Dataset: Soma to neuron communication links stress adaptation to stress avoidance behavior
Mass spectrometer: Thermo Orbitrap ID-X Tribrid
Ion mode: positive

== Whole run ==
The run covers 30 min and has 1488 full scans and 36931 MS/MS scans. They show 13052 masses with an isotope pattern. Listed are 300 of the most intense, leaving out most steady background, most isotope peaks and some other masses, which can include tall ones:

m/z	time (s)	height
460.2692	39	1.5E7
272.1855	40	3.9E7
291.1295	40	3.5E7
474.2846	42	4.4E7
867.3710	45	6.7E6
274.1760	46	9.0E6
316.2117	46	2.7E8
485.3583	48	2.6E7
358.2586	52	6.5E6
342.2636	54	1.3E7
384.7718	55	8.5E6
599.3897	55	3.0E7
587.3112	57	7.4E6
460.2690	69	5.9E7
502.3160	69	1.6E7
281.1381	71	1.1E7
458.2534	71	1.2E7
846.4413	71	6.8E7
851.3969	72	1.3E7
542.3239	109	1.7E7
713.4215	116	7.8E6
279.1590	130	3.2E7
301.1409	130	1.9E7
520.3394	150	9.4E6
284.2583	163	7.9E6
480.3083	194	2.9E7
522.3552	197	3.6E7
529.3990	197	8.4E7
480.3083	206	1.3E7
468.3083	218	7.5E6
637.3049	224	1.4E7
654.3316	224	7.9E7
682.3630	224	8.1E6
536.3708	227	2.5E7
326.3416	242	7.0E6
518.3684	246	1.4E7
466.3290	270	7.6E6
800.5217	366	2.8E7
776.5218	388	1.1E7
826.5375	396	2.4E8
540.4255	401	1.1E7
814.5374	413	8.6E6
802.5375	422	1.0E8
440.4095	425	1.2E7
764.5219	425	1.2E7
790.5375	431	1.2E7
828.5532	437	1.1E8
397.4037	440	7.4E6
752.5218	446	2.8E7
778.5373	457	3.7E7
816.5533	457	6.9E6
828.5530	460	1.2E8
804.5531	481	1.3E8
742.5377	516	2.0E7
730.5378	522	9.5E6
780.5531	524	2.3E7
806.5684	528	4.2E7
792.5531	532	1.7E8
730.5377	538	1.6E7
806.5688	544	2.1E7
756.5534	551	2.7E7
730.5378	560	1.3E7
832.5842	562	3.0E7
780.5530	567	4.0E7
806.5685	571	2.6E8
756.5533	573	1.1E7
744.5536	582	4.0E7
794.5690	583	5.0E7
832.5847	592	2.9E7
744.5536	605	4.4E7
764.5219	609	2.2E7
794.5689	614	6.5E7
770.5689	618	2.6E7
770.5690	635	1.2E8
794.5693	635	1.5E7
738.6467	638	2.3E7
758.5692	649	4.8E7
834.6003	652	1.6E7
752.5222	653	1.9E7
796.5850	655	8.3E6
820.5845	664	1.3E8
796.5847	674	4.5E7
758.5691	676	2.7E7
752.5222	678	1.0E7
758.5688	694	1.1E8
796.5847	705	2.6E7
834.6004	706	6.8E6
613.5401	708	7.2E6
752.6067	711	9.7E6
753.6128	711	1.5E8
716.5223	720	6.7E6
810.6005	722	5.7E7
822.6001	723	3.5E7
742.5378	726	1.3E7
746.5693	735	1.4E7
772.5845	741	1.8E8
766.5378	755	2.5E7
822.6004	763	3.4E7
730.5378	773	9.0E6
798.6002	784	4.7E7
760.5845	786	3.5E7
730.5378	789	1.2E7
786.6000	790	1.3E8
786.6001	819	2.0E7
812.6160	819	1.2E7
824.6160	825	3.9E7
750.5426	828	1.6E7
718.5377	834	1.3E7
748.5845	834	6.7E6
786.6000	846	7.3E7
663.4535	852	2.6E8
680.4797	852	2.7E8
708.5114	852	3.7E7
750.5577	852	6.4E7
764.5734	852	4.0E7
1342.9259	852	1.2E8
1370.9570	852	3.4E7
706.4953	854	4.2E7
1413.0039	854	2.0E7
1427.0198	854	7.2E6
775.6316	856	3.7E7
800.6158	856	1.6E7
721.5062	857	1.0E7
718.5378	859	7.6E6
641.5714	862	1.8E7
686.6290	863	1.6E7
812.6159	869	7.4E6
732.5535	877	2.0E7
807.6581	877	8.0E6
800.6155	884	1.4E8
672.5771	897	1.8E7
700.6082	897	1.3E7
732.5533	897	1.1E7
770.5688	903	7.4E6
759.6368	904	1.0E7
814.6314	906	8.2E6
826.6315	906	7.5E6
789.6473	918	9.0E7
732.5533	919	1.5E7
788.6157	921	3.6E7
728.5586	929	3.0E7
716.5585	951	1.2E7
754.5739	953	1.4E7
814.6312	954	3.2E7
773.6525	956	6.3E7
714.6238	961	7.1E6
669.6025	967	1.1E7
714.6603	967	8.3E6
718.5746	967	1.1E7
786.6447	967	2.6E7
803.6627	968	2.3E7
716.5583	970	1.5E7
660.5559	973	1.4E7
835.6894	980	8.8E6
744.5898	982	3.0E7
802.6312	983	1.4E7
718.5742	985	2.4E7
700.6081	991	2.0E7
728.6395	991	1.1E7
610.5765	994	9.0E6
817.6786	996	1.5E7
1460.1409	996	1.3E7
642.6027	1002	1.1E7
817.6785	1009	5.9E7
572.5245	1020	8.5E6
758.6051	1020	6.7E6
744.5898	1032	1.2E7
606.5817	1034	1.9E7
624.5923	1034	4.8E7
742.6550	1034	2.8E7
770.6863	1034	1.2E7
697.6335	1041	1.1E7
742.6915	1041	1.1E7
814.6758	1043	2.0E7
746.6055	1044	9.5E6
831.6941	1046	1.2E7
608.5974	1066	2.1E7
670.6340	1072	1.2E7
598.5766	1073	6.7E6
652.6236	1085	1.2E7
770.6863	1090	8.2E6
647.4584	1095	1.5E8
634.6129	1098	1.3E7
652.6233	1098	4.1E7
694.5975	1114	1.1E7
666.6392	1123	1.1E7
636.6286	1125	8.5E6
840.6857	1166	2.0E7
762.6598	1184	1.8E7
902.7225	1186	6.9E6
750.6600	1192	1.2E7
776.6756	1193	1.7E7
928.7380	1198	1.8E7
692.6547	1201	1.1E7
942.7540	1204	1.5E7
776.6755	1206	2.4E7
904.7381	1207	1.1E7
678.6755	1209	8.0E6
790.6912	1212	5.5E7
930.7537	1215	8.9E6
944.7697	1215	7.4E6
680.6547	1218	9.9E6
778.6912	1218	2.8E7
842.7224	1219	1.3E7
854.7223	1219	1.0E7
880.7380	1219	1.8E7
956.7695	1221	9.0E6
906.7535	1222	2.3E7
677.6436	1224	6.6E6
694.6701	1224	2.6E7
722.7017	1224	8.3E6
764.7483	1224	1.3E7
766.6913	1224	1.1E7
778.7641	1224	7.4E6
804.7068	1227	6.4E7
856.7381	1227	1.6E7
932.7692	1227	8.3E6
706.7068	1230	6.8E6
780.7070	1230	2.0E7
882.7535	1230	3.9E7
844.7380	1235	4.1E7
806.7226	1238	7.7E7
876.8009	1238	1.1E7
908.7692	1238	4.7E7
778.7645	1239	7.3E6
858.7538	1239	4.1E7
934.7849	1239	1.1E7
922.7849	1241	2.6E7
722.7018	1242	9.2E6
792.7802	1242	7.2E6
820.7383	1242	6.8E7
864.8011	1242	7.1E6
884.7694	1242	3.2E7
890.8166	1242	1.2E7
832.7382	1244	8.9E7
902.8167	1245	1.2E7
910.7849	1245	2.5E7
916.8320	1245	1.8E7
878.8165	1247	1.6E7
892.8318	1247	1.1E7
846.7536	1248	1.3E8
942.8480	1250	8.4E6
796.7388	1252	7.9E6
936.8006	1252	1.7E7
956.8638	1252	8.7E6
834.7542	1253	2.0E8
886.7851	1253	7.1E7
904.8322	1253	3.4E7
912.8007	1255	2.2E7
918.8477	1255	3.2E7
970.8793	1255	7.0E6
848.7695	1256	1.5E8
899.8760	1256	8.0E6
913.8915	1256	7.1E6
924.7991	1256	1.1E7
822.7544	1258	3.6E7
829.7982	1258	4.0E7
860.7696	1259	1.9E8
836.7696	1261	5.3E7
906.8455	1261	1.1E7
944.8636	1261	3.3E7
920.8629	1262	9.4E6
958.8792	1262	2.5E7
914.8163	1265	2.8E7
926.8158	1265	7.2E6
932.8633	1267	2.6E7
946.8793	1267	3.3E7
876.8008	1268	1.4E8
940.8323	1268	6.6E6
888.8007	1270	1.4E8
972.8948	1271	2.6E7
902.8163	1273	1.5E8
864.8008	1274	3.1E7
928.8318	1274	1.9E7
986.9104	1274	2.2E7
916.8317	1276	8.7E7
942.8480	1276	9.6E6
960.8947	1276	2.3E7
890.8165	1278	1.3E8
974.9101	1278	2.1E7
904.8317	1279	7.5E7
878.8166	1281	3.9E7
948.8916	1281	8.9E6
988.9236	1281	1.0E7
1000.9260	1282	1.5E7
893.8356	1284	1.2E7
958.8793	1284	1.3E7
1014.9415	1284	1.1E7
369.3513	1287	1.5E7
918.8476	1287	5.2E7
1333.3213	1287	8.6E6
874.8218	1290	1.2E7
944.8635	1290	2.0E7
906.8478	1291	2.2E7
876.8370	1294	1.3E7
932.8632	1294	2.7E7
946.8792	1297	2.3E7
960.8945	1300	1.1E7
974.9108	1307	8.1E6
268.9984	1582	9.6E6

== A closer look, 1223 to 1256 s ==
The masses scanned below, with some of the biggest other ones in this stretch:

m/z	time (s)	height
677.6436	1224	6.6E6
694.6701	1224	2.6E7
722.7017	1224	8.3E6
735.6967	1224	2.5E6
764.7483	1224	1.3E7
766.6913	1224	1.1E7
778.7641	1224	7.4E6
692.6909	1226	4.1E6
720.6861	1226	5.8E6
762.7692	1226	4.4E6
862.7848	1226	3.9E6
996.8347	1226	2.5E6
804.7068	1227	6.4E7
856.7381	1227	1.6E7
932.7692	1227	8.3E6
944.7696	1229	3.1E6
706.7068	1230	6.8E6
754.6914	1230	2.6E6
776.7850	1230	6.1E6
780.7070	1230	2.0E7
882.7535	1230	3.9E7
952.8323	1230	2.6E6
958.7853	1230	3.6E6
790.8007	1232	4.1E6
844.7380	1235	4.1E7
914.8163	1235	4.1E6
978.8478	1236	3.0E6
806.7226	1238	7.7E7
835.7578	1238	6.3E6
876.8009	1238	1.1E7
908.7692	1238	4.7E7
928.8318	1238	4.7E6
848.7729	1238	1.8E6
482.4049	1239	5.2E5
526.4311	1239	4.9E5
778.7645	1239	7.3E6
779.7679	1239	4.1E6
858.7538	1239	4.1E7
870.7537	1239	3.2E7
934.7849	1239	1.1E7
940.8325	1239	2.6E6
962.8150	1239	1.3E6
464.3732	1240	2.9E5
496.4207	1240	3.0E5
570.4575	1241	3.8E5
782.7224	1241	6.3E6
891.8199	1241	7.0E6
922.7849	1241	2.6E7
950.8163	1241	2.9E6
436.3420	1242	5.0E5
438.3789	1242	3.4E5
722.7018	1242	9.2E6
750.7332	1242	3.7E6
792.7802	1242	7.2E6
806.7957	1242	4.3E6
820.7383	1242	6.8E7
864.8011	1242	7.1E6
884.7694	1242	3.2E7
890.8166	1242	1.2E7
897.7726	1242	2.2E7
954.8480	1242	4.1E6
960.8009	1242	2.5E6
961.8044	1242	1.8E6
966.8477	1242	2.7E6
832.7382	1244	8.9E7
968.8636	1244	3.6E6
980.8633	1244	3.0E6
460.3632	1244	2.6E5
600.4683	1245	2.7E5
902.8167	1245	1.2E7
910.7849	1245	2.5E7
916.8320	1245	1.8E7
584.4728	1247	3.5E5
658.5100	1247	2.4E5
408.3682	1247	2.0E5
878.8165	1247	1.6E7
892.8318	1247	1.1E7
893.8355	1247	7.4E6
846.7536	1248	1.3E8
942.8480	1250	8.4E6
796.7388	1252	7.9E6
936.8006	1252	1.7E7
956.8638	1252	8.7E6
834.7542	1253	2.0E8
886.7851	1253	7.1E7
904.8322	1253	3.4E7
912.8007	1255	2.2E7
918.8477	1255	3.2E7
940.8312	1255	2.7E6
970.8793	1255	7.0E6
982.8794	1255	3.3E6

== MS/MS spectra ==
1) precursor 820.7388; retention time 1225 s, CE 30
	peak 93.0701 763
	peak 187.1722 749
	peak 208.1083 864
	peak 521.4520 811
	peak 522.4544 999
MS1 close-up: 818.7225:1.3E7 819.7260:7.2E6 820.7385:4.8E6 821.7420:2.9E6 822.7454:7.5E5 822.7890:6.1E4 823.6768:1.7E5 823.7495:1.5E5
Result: Ion formula probably C51H98NO6+.

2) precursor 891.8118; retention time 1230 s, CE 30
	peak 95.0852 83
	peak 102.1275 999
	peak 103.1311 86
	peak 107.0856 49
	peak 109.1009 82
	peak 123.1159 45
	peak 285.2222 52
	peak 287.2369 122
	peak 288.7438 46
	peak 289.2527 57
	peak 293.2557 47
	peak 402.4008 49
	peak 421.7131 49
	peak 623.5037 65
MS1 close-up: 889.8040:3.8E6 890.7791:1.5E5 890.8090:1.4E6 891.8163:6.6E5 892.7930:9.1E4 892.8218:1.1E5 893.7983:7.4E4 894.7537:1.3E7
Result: Composition C55H107N2O6+; not identified further. This ion alone may not settle the call.
Peak assignments:
- 95.0852 = C7H11+
- 102.1275 = C6H16N+
- 107.0856 = C8H11+
- 109.1009 = C8H13+
- 123.1159 = C9H15+
- 287.2369 = C20H31O+
- 289.2527 = C20H33O+

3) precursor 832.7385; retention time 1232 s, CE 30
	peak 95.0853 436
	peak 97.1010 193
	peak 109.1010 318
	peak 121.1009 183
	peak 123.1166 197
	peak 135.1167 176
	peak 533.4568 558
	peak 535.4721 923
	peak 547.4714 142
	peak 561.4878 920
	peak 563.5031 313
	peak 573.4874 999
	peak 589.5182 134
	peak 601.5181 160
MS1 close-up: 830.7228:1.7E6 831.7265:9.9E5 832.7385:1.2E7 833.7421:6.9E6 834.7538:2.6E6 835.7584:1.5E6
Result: triacylglycerol; TG 49:3; C52H94O6; [M+NH4]+.
Peak assignments:
- 95.0853 = C7H11+
- 97.1010 = C7H13+
- 109.1010 = C8H13+
- 121.1009 = C9H13+
- 123.1166 = C9H15+
- 135.1167 = C10H15+
- 533.4568 = C34H61O4+
- 535.4721 = C34H63O4+
- 547.4714 = C35H63O4+
- 561.4878 = C36H65O4+
- 563.5031 = C36H67O4+
- 573.4874 = C37H65O4+
- 589.5182 = C38H69O4+
- 601.5181 = C39H69O4+

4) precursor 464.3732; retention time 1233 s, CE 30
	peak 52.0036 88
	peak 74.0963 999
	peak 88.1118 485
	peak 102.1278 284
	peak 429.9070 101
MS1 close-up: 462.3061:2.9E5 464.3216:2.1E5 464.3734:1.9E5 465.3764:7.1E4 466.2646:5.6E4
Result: Composition C28H50NO4+; not identified further.
Peak assignments:
- 74.0963 = C4H12N+
- 88.1118 = C5H14N+
- 102.1278 = C6H16N+

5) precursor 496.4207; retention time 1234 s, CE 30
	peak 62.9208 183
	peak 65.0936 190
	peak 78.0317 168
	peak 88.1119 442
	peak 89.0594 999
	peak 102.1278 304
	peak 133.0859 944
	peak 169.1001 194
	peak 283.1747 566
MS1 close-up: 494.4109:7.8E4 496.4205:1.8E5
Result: Ion formula probably C26H58NO7+.
Peak assignments:
- 169.1001 = C13H13+
- 283.1747 = C12H27O7+

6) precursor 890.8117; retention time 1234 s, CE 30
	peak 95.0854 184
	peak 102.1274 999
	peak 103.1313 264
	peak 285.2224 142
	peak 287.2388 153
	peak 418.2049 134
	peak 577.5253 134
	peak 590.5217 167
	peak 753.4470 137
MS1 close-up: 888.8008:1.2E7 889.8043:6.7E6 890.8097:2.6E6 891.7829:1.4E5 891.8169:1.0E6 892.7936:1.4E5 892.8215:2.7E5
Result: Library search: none. No confident formula. Small ions: 102.1274 C6H16N+, 95.0854 C7H11+.

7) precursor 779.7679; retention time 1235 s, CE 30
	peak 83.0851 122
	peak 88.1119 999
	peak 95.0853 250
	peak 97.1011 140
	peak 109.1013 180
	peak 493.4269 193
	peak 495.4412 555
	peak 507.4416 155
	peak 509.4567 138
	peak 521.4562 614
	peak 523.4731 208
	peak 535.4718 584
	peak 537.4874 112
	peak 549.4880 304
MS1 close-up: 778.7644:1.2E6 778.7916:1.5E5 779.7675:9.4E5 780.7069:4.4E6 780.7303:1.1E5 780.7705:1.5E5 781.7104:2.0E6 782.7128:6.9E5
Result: Ion formula probably C50H100NO4+. The selected precursor is its M+1 isotope peak.

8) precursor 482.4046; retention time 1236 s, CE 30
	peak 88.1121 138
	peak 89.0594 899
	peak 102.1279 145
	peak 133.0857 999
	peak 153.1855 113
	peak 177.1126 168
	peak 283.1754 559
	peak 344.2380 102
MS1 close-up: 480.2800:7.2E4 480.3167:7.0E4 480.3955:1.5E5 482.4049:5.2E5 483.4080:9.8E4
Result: Likely formula C25H52O7 ([M+NH4]+, ion C25H56NO7+).
Candidates for C25H52O7 [M+NH4]+, with the chance of each:
- CCCCCCCCCCCCCOCCOCCOCCOCCOCCOCCO 28%
- CCCCCCCCCCCC(C)OCCOCCOCCOCCOCCOCCO (in silico) 6%
- something else 66%
Peak assignments:
- 283.1754 = C12H27O7+ (C13H29N lost)

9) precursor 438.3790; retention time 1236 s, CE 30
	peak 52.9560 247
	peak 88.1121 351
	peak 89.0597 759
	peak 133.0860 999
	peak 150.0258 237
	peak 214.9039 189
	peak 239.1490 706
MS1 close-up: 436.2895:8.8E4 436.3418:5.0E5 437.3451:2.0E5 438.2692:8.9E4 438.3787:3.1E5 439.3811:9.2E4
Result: Composition C23H52NO6+; not identified further. Likely class: Organooxygen compounds.
Peak assignments:
- 239.1490 = C10H23O6+ (C13H29N lost)

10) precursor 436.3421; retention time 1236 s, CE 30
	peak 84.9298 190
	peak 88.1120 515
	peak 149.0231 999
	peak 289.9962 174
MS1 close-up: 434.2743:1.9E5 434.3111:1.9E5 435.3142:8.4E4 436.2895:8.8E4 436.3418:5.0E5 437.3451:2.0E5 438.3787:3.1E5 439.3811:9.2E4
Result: Ion formula probably C26H46NO4+. Likely class: Benzene and substituted derivatives.
Peak assignments:
- 149.0231 = C8H5O3+

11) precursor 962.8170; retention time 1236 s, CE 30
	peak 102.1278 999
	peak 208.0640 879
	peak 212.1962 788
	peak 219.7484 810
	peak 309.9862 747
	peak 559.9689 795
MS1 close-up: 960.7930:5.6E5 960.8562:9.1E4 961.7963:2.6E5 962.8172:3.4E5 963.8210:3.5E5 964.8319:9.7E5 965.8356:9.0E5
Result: Ion formula probably C62H108NO6+. Some main peaks are unassigned, so the spectrum may be mixed.

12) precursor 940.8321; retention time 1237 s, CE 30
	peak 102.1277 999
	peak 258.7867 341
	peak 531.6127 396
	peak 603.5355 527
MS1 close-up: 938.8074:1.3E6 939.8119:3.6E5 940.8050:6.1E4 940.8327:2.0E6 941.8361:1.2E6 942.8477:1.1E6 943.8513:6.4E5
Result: Ion formula probably C60H110NO6+.

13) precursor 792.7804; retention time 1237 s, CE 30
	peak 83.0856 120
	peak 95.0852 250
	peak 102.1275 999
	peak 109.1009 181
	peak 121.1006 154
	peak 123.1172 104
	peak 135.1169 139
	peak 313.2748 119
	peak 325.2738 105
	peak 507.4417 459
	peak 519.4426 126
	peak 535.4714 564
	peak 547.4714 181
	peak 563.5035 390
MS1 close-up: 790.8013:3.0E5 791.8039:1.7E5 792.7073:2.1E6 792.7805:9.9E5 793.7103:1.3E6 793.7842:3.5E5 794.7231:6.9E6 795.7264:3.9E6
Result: Ion formula probably C51H102NO4+. The spectrum may be mixed.
Peak assignments:
- 83.0856 = C6H11+
- 95.0852 = C7H11+
- 109.1009 = C8H13+
- 121.1006 = C9H13+
- 123.1172 = C9H15+
- 135.1169 = C10H15+
- 313.2748 = C22H35N+•
- 325.2738 = C20H37O3+

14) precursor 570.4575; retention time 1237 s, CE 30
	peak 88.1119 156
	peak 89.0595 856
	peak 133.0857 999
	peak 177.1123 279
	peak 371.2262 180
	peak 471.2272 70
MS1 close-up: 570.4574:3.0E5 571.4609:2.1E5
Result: Likely formula C29H60O9 ([M+NH4]+, ion C29H64NO9+).
Candidates for C29H60O9 [M+NH4]+, with the chance of each:
- CCCCCCCCCCCC(C)OCCOCCOCCOCCOCCOCCOCCOCCO 26%
- CCCCCCCCCCCCCOCCOCCOCCOCCOCCOCCOCCOCCO 14%
- CCCCCCCCCCC(CC)OCCOCCOCCOCCOCCOCCOCCOCCO (in silico) 4%
- CCCCCCC(CCCCCC)OCCOCCOCCOCCOCCOCCOCCOCCO (in silico) 3%
- something else 53%
Peak assignments:
- 89.0595 = C4H9O2+
- 133.0857 = C6H13O3+
- 177.1123 = C8H17O4+
- 371.2262 = C16H35O9+ (C13H29N lost)

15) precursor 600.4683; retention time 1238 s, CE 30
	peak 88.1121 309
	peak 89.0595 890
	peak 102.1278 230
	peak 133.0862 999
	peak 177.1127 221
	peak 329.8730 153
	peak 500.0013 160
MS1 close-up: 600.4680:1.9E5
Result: Composition C30H66NO10+; not identified further. Likely class: Organooxygen compounds.
Peak assignments:
- 89.0595 = C4H9O2+
- 133.0862 = C6H13O3+
- 177.1127 = C8H17O4+

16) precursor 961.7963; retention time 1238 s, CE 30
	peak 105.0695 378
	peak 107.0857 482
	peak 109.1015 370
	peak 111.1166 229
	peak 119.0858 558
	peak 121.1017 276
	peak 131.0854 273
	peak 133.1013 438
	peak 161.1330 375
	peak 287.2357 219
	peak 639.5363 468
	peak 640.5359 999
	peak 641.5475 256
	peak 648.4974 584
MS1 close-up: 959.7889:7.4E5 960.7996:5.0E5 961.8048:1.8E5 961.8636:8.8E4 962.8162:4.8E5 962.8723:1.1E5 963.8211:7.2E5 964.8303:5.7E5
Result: Composition C61H105N2O6+; not identified further. This ion alone may not settle the call.
Peak assignments:
- 105.0695 = C8H9+
- 107.0857 = C8H11+
- 109.1015 = C8H13+
- 111.1166 = C8H15+
- 119.0858 = C9H11+
- 121.1017 = C9H13+
- 131.0854 = C10H11+
- 133.1013 = C10H13+
- 161.1330 = C12H17+
- 287.2357 = C20H31O+
- 639.5363 = C45H69NO+•
- 641.5475 = C42H73O4+
- 648.4974 = C42H66NO4+

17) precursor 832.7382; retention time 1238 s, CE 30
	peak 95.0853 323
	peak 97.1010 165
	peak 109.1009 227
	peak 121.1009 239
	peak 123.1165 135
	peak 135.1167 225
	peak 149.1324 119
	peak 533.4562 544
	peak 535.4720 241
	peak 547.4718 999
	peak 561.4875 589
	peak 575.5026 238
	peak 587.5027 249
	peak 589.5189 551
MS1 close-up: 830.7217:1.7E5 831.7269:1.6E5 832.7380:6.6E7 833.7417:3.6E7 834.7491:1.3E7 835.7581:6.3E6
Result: [M+NH4]+ of TG 49:3, C52H94O6 (rule-based lipid annotation). Sum composition; the individual chains are not resolved.
Peak assignments:
- 95.0853 = C7H11+
- 97.1010 = C7H13+
- 109.1009 = C8H13+
- 121.1009 = C9H13+
- 123.1165 = C9H15+
- 135.1167 = C10H15+
- 149.1324 = C11H17+
- 533.4562 = C34H61O4+
- 535.4720 = C34H63O4+
- 547.4718 = C35H63O4+
- 561.4875 = C36H65O4+
- 575.5026 = C37H67O4+
- 587.5027 = C38H67O4+
- 589.5189 = C38H69O4+

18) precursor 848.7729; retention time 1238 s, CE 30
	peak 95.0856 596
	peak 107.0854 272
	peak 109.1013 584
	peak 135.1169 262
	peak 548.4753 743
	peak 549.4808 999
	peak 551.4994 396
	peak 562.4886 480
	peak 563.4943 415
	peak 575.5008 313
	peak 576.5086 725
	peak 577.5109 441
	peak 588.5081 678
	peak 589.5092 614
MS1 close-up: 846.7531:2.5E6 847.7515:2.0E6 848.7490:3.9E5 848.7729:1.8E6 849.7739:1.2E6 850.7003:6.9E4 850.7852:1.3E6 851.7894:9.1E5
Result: Level 3: TG 50:2 | C53H98O6 | [M+NH4]+.
Peak assignments:
- 95.0856 = C7H11+
- 107.0854 = C8H11+
- 109.1013 = C8H13+
- 135.1169 = C10H15+
- 575.5008 = C37H67O4+
- 576.5086 = C37H68O4+•

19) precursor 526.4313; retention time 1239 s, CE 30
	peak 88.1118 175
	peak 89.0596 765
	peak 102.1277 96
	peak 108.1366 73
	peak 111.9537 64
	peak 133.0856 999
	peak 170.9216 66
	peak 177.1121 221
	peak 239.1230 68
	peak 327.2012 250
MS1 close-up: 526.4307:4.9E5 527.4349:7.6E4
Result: Likely formula C27H56O8 ([M+NH4]+, ion C27H60NO8+).
Candidates for C27H56O8 [M+NH4]+, with the chance of each:
- CCCCCCCCCCCCCOCCOCCOCCOCCOCCOCCOCCO 19%
- CCCCCCCCCCCC(C)OCCOCCOCCOCCOCCOCCOCCO (in silico) 10%
- something else 71%
Peak assignments:
- 327.2012 = C14H31O8+ (C13H29N lost)

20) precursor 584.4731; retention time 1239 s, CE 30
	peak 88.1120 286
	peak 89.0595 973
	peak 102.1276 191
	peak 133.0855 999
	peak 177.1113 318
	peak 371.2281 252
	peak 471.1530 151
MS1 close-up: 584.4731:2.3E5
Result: Composition C30H66NO9+; not identified further. Likely class: Organooxygen compounds.
Peak assignments:
- 89.0595 = C4H9O2+
- 133.0855 = C6H13O3+
- 177.1113 = C8H17O4+

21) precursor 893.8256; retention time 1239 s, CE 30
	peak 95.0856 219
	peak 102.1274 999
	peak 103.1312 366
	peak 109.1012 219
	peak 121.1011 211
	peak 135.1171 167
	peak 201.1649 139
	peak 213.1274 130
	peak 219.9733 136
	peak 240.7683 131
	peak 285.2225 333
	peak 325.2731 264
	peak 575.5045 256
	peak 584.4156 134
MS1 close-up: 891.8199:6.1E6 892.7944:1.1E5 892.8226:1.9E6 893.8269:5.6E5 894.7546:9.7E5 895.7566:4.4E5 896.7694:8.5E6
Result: Composition C55H109N2O6+; not identified further. This ion alone may not settle the call.
Peak assignments:
- 95.0856 = C7H11+
- 102.1274 = C6H16N+
- 109.1012 = C8H13+
- 121.1011 = C9H13+
- 135.1171 = C10H15+
- 213.1274 = C15H17O+
- 325.2731 = C20H37O3+

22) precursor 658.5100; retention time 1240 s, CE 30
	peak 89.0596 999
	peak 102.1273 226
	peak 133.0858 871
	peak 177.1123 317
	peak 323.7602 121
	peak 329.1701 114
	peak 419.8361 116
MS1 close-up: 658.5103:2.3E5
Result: Composition C33H72NO11+; not identified further.
Peak assignments:
- 89.0596 = C4H9O2+
- 133.0858 = C6H13O3+
- 177.1123 = C8H17O4+

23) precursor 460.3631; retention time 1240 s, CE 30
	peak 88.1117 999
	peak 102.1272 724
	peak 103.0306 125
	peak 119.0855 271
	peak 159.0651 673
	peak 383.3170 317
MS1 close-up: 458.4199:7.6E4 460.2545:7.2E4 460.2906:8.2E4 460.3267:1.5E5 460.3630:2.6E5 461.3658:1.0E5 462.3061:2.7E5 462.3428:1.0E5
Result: Composition C25H50NO6+; not identified further.
Peak assignments:
- 119.0855 = C9H11+
- 159.0651 = C7H11O4+

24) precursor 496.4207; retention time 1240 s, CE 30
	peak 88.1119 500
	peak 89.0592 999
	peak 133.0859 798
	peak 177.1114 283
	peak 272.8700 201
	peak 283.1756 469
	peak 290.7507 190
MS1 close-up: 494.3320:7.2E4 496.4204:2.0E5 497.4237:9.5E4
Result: Composition C26H58NO7+; not identified further.

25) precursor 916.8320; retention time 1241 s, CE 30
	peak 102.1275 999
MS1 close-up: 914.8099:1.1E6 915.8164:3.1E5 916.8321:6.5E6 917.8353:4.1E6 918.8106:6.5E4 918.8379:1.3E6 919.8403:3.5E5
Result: Composition C58H110NO6+; not identified further.

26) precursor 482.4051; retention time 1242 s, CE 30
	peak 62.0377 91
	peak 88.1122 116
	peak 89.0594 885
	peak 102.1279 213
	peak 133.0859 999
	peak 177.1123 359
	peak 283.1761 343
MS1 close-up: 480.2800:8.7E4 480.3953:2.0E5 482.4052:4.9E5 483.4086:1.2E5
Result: Composition C25H56NO7+; not identified further.

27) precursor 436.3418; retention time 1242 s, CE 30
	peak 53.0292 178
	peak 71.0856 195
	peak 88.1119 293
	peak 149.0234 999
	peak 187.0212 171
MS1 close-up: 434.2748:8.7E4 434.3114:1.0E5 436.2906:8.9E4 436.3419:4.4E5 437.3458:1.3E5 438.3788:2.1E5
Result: Composition C26H46NO4+; not identified further. Likely class: Benzene and substituted derivatives.
Peak assignments:
- 71.0856 = C5H11+
- 149.0234 = C8H5O3+

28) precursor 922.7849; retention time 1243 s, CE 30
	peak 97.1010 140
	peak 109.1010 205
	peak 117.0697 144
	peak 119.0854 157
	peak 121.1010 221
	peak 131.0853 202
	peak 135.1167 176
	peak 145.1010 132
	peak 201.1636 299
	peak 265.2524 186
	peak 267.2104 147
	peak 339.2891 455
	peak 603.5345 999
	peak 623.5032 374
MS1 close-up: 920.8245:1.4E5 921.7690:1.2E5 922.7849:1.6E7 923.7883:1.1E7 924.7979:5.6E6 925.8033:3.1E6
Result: [M+NH4]+ of TG 56:7, C59H100O6 (rule-based lipid annotation).
Peak assignments:
- 97.1010 = C7H13+
- 109.1010 = C8H13+
- 117.0697 = C9H9+
- 119.0854 = C9H11+
- 121.1010 = C9H13+
- 131.0853 = C10H11+
- 135.1167 = C10H15+
- 145.1010 = C11H13+
- 201.1636 = C15H21+
- 265.2524 = C18H33O+
- 267.2104 = C20H27+
- 339.2891 = C21H39O3+
- 603.5345 = C39H71O4+
- 623.5032 = C41H67O4+

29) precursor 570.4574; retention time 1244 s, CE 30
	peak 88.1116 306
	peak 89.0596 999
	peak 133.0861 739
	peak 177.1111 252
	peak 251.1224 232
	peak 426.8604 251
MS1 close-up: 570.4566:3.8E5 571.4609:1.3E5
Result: Composition C29H64NO9+; not identified further. Likely class: Organooxygen compounds.
Peak assignments:
- 89.0596 = C4H9O2+
- 133.0861 = C6H13O3+
- 177.1111 = C8H17O4+

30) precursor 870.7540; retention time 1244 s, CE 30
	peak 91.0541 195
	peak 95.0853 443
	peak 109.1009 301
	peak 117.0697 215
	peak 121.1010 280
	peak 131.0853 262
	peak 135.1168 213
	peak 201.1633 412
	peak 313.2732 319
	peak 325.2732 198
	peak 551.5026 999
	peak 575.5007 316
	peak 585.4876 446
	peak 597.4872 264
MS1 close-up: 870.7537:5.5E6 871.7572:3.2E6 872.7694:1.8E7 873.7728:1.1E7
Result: Level 3: TG 52:5 | C55H96O6 | [M+NH4]+.
Peak assignments:
- 91.0541 = C7H7+
- 95.0853 = C7H11+
- 109.1009 = C8H13+
- 117.0697 = C9H9+
- 121.1010 = C9H13+
- 131.0853 = C10H11+
- 135.1168 = C10H15+
- 201.1633 = C15H21+
- 313.2732 = C19H37O3+
- 325.2732 = C20H37O3+
- 551.5026 = C35H67O4+
- 575.5007 = C37H67O4+
- 585.4876 = C38H65O4+
- 597.4872 = C39H65O4+

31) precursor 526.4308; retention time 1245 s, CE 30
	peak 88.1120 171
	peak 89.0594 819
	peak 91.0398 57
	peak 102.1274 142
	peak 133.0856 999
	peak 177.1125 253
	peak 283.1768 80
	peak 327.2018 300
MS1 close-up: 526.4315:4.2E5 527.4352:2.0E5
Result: Likely formula C27H56O8 ([M+NH4]+, ion C27H60NO8+). Likely class: Organooxygen compounds.
Candidates for C27H56O8 [M+NH4]+, with the chance of each:
- CCCCCCCCCCCCCOCCOCCOCCOCCOCCOCCOCCO 19%
- CCCCCCCCCCCC(C)OCCOCCOCCOCCOCCOCCOCCO (in silico) 10%
- something else 71%

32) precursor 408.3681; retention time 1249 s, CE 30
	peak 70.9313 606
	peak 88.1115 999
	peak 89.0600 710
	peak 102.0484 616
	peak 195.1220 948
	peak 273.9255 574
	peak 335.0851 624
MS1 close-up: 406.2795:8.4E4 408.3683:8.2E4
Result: Ion formula probably C22H50NO5+.
Peak assignments:
- 195.1220 = C8H19O5+

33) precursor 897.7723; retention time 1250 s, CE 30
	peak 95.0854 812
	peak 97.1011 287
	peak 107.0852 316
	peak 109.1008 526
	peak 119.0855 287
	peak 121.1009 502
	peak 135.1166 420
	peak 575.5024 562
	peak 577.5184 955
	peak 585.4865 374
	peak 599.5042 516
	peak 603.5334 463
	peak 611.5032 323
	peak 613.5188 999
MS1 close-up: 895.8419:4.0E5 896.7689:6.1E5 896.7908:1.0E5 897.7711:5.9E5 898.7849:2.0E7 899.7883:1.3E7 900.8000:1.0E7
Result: Ion formula probably C57H102NO6+.

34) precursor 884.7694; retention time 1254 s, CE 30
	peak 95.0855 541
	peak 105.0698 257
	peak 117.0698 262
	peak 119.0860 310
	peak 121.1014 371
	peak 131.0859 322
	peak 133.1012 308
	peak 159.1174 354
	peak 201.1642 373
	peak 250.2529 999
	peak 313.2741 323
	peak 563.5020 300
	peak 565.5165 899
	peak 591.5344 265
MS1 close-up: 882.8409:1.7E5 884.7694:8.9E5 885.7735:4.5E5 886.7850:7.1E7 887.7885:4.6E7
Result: Composition C56H102NO6+; not identified further.
Peak assignments:
- 95.0855 = C7H11+
- 105.0698 = C8H9+
- 117.0698 = C9H9+
- 119.0860 = C9H11+
- 121.1014 = C9H13+
- 131.0859 = C10H11+
- 133.1012 = C10H13+
- 159.1174 = C12H15+
- 201.1642 = C15H21+
- 250.2529 = C17H32N+
- 313.2741 = C19H37O3+
- 563.5020 = C36H67O4+
- 565.5165 = C36H69O4+
- 591.5344 = C38H71O4+

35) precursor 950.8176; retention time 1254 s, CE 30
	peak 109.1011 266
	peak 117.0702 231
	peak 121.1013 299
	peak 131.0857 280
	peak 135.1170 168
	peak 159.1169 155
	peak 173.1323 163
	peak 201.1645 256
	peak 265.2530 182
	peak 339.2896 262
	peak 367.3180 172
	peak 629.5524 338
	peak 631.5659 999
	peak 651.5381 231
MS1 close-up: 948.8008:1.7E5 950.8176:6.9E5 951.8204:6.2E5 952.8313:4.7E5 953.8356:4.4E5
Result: Composition C61H108NO6+; not identified further.
Peak assignments:
- 109.1011 = C8H13+
- 117.0702 = C9H9+
- 121.1013 = C9H13+
- 131.0857 = C10H11+
- 135.1170 = C10H15+
- 159.1169 = C12H15+
- 173.1323 = C13H17+
- 265.2530 = C18H33O+
- 339.2896 = C21H39O3+
- 629.5524 = C44H71NO+•
- 631.5659 = C41H75O4+

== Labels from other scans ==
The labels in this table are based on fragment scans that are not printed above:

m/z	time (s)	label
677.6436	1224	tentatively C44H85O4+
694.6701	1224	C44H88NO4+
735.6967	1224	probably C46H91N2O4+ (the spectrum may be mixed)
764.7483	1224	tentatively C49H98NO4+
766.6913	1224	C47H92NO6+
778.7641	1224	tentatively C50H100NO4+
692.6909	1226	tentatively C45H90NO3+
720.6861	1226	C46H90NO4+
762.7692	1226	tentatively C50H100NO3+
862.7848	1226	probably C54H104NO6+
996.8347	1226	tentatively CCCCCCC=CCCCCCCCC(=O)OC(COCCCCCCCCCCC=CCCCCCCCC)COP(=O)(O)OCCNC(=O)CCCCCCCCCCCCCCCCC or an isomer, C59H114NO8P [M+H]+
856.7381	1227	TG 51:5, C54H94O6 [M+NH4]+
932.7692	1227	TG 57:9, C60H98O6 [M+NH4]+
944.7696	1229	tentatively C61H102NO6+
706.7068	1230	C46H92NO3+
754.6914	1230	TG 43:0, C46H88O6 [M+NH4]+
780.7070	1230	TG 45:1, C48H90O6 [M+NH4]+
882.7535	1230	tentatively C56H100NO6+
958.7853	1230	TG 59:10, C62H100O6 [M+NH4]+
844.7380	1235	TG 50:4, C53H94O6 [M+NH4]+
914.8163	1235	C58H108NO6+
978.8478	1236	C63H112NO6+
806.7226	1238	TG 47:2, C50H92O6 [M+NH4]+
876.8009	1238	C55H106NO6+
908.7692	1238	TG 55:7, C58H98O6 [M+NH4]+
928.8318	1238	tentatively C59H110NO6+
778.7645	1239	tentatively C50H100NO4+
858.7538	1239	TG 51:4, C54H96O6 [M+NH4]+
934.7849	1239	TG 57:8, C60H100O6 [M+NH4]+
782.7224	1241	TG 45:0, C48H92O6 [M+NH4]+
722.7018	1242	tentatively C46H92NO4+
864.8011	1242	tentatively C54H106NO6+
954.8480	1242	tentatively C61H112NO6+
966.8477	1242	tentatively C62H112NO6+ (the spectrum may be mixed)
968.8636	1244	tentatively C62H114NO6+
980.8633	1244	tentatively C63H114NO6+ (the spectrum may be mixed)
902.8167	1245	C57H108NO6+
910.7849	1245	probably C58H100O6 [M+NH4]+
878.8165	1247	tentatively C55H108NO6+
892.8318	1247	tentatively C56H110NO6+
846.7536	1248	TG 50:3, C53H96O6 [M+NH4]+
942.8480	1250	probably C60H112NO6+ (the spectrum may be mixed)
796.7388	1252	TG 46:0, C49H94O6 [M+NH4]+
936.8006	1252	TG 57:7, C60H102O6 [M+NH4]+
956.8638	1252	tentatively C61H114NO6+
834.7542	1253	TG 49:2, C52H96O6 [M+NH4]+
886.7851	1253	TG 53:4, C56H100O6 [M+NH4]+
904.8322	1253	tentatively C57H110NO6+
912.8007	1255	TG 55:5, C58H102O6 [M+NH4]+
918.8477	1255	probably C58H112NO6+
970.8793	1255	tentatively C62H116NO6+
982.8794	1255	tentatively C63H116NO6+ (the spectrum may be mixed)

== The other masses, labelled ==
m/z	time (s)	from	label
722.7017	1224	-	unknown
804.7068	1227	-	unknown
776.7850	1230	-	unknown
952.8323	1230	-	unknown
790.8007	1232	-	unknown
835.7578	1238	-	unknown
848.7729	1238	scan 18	TG 50:2, C53H98O6 [M+NH4]+
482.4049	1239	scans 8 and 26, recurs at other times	probably C25H52O7 [M+NH4]+ (perhaps background, or a peak's tail)
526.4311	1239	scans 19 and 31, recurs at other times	probably C27H56O8 [M+NH4]+ (perhaps background, or a peak's tail)
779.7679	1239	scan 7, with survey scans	probably an isotope peak of 778.7645
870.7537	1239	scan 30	TG 52:5, C55H96O6 [M+NH4]+
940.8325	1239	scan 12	tentatively C60H110NO6+
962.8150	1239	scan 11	tentatively C62H108NO6+ (the spectrum may be mixed)
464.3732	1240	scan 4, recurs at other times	C28H50NO4+ (perhaps background, or a peak's tail)
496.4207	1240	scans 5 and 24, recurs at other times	tentatively C26H58NO7+ (perhaps background, or a peak's tail)
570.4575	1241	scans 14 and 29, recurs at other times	probably C29H60O9 [M+NH4]+ (perhaps background, or a peak's tail)
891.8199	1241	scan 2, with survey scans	probably an isotope peak of 890.8166, and not the ion that its scan alone suggests
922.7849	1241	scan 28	TG 56:7, C59H100O6 [M+NH4]+
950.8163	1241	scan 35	C61H108NO6+
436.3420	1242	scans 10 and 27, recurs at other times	tentatively C26H46NO4+ (perhaps background, or a peak's tail)
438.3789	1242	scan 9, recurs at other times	C23H52NO6+ (perhaps background, or a peak's tail)
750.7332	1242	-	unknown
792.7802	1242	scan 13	tentatively C51H102NO4+ (the spectrum may be mixed)
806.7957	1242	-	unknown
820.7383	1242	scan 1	tentatively C51H98NO6+
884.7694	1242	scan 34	C56H102NO6+
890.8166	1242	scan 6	unknown
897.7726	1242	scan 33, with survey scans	probably an isotope peak of 896.7693
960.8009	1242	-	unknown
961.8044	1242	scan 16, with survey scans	probably an isotope peak of 960.8009, and not the ion that its scan alone suggests
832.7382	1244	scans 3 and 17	TG 49:3, C52H94O6 [M+NH4]+
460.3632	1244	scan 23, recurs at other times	C25H50NO6+ (perhaps background, or a peak's tail)
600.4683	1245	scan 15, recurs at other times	C30H66NO10+ (perhaps background, or a peak's tail)
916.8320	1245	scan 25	C58H110NO6+
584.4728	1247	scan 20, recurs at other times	C30H66NO9+ (perhaps background, or a peak's tail)
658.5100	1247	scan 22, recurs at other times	C33H72NO11+ (perhaps background, or a peak's tail)
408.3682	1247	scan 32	tentatively C22H50NO5+
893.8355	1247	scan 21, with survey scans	probably an isotope peak of 892.8318, and not the ion that its scan alone suggests
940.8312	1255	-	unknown